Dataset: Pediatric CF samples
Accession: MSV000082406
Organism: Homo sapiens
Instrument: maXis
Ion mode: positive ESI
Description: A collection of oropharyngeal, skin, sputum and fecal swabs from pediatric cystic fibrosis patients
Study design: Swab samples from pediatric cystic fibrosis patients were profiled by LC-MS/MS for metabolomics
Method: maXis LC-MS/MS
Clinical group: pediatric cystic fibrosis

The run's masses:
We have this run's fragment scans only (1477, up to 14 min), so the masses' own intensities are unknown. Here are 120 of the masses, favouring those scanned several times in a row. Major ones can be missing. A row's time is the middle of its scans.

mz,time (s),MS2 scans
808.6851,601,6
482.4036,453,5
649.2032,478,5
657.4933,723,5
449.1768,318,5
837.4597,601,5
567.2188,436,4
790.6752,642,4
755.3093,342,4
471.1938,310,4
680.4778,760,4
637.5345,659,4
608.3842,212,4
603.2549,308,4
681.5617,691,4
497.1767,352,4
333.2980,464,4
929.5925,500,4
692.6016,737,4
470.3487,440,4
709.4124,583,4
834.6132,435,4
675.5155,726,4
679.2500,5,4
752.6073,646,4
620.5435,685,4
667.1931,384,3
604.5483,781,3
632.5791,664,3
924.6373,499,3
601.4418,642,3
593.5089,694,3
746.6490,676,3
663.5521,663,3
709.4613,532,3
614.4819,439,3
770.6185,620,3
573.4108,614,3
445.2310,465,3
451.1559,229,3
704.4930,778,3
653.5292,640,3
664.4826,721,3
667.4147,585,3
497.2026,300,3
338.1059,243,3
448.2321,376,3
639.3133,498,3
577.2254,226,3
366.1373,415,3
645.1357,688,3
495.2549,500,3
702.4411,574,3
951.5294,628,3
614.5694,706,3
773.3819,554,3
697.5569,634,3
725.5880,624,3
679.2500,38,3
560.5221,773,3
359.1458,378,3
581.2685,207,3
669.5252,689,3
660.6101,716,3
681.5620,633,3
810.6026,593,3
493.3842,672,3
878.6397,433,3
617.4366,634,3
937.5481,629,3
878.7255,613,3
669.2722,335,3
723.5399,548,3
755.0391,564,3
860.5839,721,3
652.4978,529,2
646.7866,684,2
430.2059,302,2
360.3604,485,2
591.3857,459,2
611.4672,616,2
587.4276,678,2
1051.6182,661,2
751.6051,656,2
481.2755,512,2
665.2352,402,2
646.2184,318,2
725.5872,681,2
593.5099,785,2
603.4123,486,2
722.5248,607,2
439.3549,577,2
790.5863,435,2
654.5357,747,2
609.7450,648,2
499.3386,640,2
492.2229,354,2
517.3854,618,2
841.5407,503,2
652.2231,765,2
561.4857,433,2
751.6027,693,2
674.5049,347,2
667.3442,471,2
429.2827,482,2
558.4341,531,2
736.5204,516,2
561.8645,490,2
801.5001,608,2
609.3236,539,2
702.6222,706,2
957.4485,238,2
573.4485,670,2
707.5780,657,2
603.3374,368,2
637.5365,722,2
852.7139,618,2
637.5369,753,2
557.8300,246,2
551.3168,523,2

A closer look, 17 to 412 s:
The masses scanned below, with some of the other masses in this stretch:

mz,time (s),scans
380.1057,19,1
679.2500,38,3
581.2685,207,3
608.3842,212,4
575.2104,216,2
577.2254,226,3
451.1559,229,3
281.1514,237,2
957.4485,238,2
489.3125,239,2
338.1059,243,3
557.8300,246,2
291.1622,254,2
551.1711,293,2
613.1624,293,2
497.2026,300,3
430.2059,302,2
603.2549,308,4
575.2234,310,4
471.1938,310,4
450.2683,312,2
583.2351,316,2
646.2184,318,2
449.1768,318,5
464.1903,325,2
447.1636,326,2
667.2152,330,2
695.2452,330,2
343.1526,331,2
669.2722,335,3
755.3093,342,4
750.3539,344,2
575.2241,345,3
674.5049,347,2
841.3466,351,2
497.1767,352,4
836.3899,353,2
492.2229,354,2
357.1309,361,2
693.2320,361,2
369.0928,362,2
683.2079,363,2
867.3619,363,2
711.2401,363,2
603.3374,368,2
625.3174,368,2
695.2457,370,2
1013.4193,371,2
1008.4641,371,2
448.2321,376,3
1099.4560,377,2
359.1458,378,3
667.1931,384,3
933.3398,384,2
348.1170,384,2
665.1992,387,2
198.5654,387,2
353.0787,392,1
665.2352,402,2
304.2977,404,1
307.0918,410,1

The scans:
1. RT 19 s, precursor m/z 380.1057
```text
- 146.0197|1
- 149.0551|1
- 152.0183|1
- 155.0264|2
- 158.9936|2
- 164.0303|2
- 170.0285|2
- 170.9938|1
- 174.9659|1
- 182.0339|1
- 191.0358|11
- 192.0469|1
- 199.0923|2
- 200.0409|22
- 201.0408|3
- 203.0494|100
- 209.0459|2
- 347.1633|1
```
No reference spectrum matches. Formula: undetermined.

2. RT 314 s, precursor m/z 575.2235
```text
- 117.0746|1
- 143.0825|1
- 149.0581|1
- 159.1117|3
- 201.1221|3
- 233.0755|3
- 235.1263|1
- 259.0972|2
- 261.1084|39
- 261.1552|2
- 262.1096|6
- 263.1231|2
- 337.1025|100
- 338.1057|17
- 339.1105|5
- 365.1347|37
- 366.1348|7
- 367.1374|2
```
Likely formula C31H36O9 ([M+Na]+, ion C31H36NaO9+).
Annotated peaks:
  m/z 365.1347 C20H22NaO5+
  m/z 337.1025 C18H18NaO5+
  m/z 261.1084 C13H18NaO4+

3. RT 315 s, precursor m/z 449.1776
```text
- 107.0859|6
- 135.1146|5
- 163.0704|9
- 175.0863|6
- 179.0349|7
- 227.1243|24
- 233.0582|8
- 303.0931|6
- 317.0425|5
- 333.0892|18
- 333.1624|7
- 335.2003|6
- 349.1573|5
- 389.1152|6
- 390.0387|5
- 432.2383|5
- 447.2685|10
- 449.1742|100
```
Best ion formula, uncertain: C21H30NaO9+. A better scan would help confirm this.

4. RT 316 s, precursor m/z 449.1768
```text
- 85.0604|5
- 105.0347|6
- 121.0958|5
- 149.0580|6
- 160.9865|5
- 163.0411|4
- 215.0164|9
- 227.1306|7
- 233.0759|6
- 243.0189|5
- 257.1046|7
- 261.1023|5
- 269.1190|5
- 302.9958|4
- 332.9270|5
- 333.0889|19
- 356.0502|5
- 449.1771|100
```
Best ion formula, uncertain: C21H30NaO9+. A better scan would help confirm this.

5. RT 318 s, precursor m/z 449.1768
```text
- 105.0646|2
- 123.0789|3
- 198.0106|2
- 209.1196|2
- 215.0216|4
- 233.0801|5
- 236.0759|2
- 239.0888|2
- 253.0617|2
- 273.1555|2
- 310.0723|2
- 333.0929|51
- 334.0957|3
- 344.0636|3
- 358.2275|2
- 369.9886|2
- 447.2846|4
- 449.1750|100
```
Best ion formula, uncertain: C21H30NaO9+. A better scan would help confirm this.
Annotated peaks:
  m/z 449.1750 C21H30NaO9+ (precursor)
  m/z 333.0929 C15H18NaO7+
  m/z 239.0888 C10H16NaO5+
  m/z 233.0801 C13H13O4+

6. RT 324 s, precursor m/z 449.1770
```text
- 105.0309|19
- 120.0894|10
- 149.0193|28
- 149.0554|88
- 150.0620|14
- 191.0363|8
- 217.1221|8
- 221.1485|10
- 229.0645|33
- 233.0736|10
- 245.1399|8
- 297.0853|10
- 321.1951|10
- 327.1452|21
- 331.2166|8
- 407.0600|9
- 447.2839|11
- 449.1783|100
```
Best ion formula, uncertain: C21H30NaO9+. A better scan would help confirm this.

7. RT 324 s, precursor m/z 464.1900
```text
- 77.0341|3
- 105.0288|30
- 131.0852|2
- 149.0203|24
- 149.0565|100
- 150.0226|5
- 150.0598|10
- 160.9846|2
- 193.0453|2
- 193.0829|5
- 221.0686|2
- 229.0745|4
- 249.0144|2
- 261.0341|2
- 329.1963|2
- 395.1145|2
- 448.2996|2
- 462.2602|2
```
The ion is C23H30NO9+. A better scan would help confirm this. Some main peaks are unassigned, so the spectrum may be mixed.

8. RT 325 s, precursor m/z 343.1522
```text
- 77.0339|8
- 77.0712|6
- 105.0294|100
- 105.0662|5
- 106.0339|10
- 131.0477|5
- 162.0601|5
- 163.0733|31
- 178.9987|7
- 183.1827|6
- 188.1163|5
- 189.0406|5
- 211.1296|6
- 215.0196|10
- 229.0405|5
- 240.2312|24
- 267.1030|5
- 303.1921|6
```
The ion is C20H23O5+. Some main peaks are unassigned, so the spectrum may be mixed.

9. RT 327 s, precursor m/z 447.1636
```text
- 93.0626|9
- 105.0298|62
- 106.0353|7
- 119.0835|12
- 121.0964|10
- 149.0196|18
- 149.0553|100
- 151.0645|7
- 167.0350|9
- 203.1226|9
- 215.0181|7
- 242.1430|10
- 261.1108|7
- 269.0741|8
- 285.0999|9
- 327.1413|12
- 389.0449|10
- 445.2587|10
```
The ion is C23H27O9+. Another ion of the same compound would help confirm this. Some main peaks are unassigned, so the spectrum may be mixed.

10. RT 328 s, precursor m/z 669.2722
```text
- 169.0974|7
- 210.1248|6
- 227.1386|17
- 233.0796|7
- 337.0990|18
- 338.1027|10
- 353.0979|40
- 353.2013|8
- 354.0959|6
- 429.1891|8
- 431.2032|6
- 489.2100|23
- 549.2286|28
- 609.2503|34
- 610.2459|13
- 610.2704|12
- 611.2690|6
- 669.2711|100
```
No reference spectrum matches. Formula: undetermined. Neutral losses: C2H4O2 to 609.2503, C6H12O6 to 489.2100.

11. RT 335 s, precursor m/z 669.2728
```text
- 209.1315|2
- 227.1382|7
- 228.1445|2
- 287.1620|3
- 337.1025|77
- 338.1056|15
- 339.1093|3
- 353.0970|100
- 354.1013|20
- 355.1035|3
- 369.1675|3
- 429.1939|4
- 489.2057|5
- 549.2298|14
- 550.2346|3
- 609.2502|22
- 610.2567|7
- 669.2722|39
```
Best ion formula, uncertain: C30H46NaO15+.
Annotated peaks:
  m/z 669.2722 C30H46NaO15+ (precursor)
  m/z 609.2502 C28H42NaO13+ (loss of C2H4O2)
  m/z 489.2057 C24H34NaO9+
  m/z 429.1939 C17H33O12+

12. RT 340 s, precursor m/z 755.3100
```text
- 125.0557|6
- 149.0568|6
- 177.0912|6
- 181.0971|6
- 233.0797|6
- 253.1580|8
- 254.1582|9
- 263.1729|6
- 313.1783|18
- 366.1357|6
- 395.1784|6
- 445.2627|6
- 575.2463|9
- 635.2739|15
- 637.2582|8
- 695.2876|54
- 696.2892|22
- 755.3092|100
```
Best ion formula, uncertain: C34H52NaO17+. A better scan would help confirm this.
Annotated peaks:
  m/z 755.3092 C34H52NaO17+ (precursor)
  m/z 695.2876 C32H48NaO15+ (loss of C2H4O2)
  m/z 575.2463 C28H40NaO11+
  m/z 445.2627 C19H41O11+
  m/z 395.1784 C31H23+
  m/z 313.1783 C20H25O3+
  m/z 253.1580 C18H21O+
  m/z 233.0797 C13H13O4+
  m/z 177.0912 C11H13O2+
  m/z 149.0568 C7H10NaO2+

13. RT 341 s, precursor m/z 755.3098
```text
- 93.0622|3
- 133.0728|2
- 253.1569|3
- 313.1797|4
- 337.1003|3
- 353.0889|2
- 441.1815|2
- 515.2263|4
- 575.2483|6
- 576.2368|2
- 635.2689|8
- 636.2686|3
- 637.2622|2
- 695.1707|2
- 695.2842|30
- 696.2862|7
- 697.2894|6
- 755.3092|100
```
Best ion formula, uncertain: C34H52NaO17+. A better scan would help confirm this.
Annotated peaks:
  m/z 755.3092 C34H52NaO17+ (precursor)
  m/z 695.2842 C32H48NaO15+ (loss of C2H4O2)
  m/z 575.2483 C21H44NaO16+
  m/z 515.2263 C26H36NaO9+
  m/z 313.1797 C20H25O3+
  m/z 253.1569 C18H21O+

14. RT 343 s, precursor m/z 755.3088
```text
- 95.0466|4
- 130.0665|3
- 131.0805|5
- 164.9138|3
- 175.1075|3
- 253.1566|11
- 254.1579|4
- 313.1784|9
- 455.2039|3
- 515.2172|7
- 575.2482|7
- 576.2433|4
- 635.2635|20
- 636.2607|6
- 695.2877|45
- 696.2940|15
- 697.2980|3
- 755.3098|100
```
Best ion formula, uncertain: C34H52NaO17+.
Annotated peaks:
  m/z 755.3098 C34H52NaO17+ (precursor)
  m/z 695.2877 C32H48NaO15+ (loss of C2H4O2)
  m/z 635.2635 C30H44NaO13+
  m/z 575.2482 C21H44NaO16+
  m/z 455.2039 C24H32NaO7+
  m/z 313.1784 C20H25O3+
  m/z 253.1566 C16H22NaO+
  m/z 95.0466 C4H8NaO+

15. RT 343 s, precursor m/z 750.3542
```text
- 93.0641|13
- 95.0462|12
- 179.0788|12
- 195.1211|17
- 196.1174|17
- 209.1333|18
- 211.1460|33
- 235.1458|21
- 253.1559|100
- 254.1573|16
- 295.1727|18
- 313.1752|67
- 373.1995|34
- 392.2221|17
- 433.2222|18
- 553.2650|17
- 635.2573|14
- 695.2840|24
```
Best ion formula, uncertain: C34H56NO17+. Another ion of the same compound would help confirm this.

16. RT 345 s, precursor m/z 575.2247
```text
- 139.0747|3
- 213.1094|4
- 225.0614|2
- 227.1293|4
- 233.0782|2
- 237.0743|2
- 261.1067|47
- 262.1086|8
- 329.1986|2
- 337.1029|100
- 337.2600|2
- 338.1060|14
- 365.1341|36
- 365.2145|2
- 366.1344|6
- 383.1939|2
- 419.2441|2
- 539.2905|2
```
Likely formula C31H36O9 ([M+Na]+, ion C31H36NaO9+).
Annotated peaks:
  m/z 365.1341 C20H22NaO5+
  m/z 337.1029 C18H18NaO5+

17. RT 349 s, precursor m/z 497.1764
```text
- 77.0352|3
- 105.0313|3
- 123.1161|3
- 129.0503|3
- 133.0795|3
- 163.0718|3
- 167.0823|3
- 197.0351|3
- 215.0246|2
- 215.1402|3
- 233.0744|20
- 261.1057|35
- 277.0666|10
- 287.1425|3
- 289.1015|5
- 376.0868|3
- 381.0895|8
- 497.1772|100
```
Best ion formula, uncertain: C25H30NaO9+. A better scan would help confirm this.

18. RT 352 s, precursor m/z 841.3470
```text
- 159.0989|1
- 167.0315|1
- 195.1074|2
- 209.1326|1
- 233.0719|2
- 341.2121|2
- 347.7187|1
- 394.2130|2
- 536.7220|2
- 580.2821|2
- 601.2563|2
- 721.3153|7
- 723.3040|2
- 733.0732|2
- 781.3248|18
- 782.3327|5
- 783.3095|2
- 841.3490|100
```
Best ion formula, uncertain: C38H58NaO19+. A better scan would help confirm this.
Annotated peaks:
  m/z 841.3490 C38H58NaO19+ (precursor)
  m/z 601.2563 C21H45O19+
  m/z 580.2821 C28H45NaO11+•
  m/z 209.1326 C16H17+
  m/z 167.0315 C6H8NaO4+

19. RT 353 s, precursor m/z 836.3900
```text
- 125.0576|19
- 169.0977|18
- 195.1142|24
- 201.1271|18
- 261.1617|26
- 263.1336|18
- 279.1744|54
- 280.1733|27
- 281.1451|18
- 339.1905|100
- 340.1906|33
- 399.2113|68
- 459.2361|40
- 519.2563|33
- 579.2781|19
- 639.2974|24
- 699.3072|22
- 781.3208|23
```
Best ion formula, uncertain: C38H62NO19+. Another ion of the same compound would help confirm this.
Annotated peaks:
  m/z 699.3072 C30H51O18+
  m/z 639.2974 C32H47O13+
  m/z 579.2781 C30H43O11+
  m/z 519.2563 C28H39O9+
  m/z 459.2361 C26H35O7+
  m/z 399.2113 C31H27+
  m/z 340.1906 C21H26NO3+
  m/z 280.1733 C12H26NO6+
  m/z 279.1744 C20H23O+
  m/z 261.1617 C20H21+
  m/z 201.1271 C14H17O+

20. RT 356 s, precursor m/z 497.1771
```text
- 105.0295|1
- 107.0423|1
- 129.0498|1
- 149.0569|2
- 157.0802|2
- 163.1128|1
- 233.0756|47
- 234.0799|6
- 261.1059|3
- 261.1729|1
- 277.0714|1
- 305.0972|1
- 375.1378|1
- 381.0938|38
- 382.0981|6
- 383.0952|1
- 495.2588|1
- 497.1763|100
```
Best ion formula, uncertain: C25H30NaO9+. A better scan would help confirm this.

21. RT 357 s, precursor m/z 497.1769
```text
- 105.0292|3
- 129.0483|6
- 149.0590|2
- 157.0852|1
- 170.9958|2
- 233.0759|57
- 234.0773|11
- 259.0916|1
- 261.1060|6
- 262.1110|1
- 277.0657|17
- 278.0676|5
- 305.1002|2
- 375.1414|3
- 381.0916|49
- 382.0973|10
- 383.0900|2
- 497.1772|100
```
Best ion formula, uncertain: C25H30NaO9+. A better scan would help confirm this.

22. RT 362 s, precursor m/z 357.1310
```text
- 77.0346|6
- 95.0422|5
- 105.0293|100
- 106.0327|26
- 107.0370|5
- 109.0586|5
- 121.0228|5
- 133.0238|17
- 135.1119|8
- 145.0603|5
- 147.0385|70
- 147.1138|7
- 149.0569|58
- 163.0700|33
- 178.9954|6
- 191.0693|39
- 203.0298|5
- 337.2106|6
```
Likely formula C20H20O6 ([M+H]+, ion C20H21O6+). Some main peaks are unassigned, so the spectrum may be mixed.

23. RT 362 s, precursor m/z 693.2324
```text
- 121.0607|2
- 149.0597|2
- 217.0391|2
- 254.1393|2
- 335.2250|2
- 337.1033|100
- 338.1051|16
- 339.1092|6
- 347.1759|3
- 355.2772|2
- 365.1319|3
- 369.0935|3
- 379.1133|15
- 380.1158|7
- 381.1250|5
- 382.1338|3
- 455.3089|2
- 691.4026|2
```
Best ion formula, uncertain: C31H42NaO16+. A better scan would help confirm this.
Annotated peaks:
  m/z 379.1133 C20H20NaO6+
  m/z 337.1033 C18H18NaO5+

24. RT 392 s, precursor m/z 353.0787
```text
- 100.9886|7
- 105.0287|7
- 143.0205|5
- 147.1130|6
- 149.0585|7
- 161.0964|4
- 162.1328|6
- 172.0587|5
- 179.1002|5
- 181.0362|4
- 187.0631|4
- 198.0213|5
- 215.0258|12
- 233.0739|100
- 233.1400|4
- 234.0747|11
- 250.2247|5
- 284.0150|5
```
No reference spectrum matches. Tentative formulas, best first: C15H17N2O6S+, score 0.54. The first would be C15H16N2O6S as [M+H]+. If C15H17N2O6S+: assigned product ions: 233.0739 C12H13N2OS+, 215.0258 C11H7N2OS+, 198.0213 C8H8NO3S+, 161.0964 C11H13O+, 149.0585 C9H9O2+, 105.0287 C2H5N2O3+.

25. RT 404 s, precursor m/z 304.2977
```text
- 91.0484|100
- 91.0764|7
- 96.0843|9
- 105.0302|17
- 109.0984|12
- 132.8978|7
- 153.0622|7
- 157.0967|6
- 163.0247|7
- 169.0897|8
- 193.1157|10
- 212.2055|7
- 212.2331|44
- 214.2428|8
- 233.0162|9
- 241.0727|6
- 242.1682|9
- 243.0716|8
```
The ion is C21H38N+. A better scan would help confirm this. Some main peaks are unassigned, so the spectrum may be mixed.

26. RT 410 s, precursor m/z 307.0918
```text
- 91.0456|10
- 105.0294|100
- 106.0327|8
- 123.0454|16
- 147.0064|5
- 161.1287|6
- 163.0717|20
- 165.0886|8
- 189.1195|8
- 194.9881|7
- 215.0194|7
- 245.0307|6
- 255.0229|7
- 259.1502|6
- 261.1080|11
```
Best ion formula, uncertain: C17H16NaO4+. A better scan would help confirm this. Some main peaks are unassigned, so the spectrum may be mixed.

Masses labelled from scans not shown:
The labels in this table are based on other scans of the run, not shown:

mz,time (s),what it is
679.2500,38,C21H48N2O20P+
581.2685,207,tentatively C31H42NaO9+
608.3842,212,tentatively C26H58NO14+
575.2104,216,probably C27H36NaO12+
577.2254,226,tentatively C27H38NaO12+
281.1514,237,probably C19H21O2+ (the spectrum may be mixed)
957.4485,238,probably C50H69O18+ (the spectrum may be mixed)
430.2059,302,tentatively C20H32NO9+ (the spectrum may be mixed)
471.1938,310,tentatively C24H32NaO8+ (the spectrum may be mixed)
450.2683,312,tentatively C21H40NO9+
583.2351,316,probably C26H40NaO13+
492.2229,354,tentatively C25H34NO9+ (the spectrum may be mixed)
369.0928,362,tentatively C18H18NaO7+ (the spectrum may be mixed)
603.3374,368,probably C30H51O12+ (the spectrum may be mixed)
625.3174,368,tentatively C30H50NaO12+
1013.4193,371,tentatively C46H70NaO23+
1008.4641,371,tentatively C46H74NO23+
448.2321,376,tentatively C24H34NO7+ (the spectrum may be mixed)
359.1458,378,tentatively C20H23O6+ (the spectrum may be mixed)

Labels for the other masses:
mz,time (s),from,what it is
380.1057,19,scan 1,not assigned
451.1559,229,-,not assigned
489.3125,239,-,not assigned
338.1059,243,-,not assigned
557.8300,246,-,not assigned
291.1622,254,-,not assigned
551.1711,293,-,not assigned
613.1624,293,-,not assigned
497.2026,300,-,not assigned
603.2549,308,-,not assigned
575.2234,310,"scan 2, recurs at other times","probably C31H36O9 [M+Na]+ (perhaps background, or a peak's tail)"
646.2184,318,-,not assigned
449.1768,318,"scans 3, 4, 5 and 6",tentatively C21H30NaO9+
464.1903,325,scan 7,probably C23H30NO9+ (the spectrum may be mixed)
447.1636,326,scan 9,probably C23H27O9+ (the spectrum may be mixed)
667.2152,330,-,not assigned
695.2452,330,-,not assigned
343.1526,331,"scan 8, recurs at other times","probably C20H23O5+ (the spectrum may be mixed) (perhaps background, or a peak's tail)"
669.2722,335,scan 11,tentatively C30H46NaO15+
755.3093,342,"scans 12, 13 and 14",tentatively C34H52NaO17+
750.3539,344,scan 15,tentatively C34H56NO17+
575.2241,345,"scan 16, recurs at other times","probably C31H36O9 [M+Na]+ (perhaps background, or a peak's tail)"
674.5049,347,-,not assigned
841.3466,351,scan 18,tentatively C38H58NaO19+
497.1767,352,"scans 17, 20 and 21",tentatively C25H30NaO9+
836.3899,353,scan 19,tentatively C38H62NO19+
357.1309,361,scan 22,probably C20H20O6 [M+H]+ (the spectrum may be mixed)
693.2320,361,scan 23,tentatively C31H42NaO16+
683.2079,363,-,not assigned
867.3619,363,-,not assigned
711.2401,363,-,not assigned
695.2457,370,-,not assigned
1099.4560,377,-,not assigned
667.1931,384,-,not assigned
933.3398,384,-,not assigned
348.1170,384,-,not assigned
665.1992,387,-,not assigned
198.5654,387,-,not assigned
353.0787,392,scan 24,not assigned
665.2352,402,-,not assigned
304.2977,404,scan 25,probably C21H38N+ (the spectrum may be mixed)
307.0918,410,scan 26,tentatively C17H16NaO4+ (the spectrum may be mixed)